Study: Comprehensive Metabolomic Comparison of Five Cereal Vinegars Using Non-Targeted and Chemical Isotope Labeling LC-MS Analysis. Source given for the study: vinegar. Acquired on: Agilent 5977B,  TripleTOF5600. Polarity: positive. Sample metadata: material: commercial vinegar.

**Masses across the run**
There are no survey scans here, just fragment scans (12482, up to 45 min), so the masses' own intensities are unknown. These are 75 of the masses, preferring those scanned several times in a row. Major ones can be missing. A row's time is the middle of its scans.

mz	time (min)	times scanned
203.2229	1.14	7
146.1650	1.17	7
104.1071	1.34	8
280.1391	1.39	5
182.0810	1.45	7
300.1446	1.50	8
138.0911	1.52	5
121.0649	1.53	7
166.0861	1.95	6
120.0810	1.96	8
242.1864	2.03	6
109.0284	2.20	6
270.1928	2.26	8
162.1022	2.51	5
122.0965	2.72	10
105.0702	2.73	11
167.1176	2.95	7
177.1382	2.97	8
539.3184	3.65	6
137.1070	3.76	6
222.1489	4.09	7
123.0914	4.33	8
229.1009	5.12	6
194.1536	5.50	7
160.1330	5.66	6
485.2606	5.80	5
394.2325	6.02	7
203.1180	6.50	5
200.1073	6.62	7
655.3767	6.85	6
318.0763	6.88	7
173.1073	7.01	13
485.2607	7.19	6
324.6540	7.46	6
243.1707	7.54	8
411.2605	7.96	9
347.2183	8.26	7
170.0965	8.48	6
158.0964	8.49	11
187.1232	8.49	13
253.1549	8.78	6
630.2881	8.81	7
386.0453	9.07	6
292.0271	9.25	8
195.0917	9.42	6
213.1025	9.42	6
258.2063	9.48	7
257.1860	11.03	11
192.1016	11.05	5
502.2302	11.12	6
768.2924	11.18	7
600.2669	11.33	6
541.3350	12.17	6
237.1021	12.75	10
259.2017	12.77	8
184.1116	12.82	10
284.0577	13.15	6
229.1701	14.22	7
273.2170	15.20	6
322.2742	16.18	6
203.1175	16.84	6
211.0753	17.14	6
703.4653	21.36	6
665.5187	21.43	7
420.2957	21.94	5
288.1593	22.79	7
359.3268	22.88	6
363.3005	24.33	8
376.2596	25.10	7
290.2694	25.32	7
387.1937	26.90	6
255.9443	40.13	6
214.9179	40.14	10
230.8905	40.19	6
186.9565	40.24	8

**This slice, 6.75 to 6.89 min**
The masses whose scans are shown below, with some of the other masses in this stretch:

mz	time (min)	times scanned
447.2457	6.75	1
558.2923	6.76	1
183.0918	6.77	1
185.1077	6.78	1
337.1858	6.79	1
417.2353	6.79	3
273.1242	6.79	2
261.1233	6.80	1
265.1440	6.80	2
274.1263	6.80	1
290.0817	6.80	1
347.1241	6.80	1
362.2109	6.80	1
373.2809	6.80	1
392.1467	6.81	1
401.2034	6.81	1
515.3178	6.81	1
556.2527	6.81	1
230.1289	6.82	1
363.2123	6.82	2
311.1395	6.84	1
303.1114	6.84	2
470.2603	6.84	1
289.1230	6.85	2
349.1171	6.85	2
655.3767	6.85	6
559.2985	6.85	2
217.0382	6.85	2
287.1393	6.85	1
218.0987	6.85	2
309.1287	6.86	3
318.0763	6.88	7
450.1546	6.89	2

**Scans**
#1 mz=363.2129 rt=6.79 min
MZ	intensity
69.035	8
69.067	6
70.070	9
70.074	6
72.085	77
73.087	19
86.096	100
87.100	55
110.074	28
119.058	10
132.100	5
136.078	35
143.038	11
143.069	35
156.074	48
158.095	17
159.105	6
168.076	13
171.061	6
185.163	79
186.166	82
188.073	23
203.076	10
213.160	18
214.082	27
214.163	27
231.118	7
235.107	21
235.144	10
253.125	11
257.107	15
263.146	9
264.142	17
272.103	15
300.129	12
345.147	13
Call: Small ions: 86.096 C5H12N+, 69.035 C4H5O+. No formula scored well. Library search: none.

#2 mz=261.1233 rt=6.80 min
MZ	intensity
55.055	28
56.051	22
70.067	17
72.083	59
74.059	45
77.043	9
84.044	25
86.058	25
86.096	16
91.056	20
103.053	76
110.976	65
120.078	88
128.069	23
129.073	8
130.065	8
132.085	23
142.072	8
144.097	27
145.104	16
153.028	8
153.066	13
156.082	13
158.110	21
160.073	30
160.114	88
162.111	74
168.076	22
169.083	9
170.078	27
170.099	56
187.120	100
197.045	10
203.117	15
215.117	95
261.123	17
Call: Tentative composition C14H17N2O3+. A better scan would help confirm this.

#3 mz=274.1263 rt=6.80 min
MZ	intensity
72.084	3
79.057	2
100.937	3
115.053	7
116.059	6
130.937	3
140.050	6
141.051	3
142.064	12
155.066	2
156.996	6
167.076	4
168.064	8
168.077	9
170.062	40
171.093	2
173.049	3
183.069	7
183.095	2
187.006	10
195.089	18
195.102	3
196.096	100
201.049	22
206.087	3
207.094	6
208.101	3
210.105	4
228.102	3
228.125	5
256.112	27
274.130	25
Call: The ion is C15H17N2O3+. What was isolated is the M+1 isotope of that ion.

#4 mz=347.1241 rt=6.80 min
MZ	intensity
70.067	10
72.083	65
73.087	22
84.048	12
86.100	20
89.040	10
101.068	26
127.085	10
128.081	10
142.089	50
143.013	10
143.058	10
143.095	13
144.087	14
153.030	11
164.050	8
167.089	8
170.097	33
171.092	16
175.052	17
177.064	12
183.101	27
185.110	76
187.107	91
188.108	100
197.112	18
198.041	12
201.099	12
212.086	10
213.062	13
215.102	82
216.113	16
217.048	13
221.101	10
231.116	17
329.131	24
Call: Neutral losses: C6H8O6 to 171.092. Small ions: 170.097 C12H12N+, 89.040 C7H5+. No formula scored well. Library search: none.

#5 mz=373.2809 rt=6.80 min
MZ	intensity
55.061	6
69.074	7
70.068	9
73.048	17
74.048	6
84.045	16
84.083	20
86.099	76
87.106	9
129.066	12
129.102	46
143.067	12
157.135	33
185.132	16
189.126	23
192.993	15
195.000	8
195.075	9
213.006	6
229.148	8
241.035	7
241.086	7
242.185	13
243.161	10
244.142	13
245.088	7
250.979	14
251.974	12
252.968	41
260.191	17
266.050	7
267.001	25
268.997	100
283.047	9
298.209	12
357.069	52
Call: Tentative composition C18H37N4O4+. The call may need more than this one scan. Some main peaks are unassigned, so the spectrum may be mixed.

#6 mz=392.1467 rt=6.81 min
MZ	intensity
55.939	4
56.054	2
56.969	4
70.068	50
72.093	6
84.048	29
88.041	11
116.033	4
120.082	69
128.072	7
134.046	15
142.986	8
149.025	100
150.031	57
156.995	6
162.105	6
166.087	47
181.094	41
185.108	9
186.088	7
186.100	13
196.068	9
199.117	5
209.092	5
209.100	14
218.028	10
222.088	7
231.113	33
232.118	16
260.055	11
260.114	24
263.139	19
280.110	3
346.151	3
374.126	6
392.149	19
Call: Small ions: 128.072 C6H10NO2+, 120.082 C8H10N+, 88.041 C3H6NO2+. No formula scored well. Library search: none.

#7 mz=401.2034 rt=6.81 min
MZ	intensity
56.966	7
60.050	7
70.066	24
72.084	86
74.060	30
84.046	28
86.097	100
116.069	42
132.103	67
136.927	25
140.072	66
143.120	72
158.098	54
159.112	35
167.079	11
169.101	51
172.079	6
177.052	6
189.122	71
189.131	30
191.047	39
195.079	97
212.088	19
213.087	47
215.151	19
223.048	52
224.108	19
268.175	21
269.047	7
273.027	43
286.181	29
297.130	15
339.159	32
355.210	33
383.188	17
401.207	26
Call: Tentative composition C17H29N4O7+. The call may need more than this one scan. Confidence 0.55.

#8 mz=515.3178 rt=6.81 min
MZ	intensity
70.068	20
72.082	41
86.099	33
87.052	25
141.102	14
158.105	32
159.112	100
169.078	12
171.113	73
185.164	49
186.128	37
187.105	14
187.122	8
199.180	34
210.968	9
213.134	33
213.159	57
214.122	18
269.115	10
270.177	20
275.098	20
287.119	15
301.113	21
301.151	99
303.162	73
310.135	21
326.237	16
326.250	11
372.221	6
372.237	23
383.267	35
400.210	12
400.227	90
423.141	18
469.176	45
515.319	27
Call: Tentative composition C23H43N6O7+. The call may need more than this one scan. Confidence 0.61.

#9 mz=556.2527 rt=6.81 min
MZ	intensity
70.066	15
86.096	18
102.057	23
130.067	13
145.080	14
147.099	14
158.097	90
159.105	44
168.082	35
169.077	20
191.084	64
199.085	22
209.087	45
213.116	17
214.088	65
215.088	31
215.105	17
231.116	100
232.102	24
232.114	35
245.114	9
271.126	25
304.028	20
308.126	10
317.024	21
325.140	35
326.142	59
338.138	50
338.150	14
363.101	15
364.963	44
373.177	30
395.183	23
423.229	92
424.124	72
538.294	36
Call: Small ions: 158.097 C11H12N+, 86.096 C5H12N+, 70.066 C4H8N+. No formula scored well. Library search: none.

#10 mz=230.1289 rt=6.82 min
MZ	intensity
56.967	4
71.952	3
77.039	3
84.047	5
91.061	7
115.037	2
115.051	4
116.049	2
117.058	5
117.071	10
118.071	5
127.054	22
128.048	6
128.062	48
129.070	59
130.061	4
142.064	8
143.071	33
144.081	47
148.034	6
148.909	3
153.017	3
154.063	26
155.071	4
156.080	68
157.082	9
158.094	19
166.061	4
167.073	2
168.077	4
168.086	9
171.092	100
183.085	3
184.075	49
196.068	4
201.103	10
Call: Small ions: 144.081 C10H10N+, 129.070 C10H9+, 127.054 C10H7+, 117.071 C9H9+. No formula scored well. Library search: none.

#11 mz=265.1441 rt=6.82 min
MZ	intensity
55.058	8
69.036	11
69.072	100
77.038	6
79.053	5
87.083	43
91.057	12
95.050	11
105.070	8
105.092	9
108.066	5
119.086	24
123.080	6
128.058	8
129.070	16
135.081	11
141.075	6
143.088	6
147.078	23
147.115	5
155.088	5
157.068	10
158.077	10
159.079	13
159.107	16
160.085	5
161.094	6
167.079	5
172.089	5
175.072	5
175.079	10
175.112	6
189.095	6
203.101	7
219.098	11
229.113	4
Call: Neutral losses: C6H10O4 to 119.086. Tentative composition C15H21O4+. Some main peaks are unassigned, so the spectrum may be mixed.

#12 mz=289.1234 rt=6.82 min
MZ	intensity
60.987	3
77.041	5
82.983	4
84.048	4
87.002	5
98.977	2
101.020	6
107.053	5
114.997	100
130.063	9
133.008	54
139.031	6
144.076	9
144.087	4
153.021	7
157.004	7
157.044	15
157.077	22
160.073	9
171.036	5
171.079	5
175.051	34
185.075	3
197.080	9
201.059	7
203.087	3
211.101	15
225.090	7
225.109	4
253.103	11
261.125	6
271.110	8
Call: Neutral losses: 2 H2O to 253.103. Small ions: 144.076 C5H10N3O2+. Formula candidates: C12H21N2O4S+ 0.33. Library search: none.

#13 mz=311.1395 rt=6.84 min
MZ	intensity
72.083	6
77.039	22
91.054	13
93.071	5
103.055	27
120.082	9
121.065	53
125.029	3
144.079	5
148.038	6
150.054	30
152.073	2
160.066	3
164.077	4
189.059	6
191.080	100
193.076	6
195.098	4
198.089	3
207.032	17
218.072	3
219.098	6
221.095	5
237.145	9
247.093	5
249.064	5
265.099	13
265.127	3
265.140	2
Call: Neutral losses: C2H6O to 265.099. Small ions: 103.055 C8H7+, 91.054 C7H7+, 77.039 C6H5+. No formula scored well. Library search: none.

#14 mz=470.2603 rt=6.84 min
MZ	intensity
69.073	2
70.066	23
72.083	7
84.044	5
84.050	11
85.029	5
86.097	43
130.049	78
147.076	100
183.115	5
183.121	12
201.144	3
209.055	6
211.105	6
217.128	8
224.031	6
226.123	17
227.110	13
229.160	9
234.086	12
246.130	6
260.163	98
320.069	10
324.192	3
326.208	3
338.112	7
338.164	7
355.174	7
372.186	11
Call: Assigned ions: 372.186 C15H26N5O6+, 246.130 C18H16N+, 229.160 C16H21O+, 226.123 C15H16NO+, 86.097 C5H12N+, 70.066 C4H8N+. C21H36N5O7+; most likely C21H35N5O7 as [M+H]+. No structure assigned. Confidence 0.88. Likely class: Polypeptides.

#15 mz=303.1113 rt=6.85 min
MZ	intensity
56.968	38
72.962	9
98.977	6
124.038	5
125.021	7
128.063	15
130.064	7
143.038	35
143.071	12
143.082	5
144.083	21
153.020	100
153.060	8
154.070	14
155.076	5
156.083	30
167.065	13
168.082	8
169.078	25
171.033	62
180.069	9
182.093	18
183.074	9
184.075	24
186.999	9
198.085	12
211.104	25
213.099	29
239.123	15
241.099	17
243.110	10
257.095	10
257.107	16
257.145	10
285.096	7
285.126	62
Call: Neutral losses: CH2O2 to 257.107. Small ions: 143.071 C7H11O3+. No formula scored well. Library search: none.

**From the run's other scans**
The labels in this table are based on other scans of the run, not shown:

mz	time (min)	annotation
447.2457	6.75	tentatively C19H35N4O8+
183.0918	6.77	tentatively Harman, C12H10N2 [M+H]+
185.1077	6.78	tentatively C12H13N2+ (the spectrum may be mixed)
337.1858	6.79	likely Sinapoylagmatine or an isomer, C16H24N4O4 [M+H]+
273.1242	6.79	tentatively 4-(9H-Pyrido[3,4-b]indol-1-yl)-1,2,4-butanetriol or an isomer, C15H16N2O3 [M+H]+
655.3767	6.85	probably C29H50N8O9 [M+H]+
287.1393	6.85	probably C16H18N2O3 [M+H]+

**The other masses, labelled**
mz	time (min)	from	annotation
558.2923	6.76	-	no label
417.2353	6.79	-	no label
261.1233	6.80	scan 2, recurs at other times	tentatively C14H17N2O3+ (perhaps background, or a peak's tail)
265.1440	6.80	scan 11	tentatively C15H21O4+ (the spectrum may be mixed)
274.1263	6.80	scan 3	perhaps an isotope peak of C15H17N2O3+
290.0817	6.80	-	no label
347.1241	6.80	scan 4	no label
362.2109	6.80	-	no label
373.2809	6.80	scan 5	tentatively C18H37N4O4+ (the spectrum may be mixed)
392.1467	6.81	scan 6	no label
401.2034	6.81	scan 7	tentatively C17H29N4O7+
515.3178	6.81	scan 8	tentatively C23H43N6O7+
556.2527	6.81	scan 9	no label
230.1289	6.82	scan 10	no label
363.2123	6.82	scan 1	no label
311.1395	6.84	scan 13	no label
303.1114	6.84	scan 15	no label
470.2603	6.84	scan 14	probably C21H35N5O7 [M+H]+
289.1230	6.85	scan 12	no label
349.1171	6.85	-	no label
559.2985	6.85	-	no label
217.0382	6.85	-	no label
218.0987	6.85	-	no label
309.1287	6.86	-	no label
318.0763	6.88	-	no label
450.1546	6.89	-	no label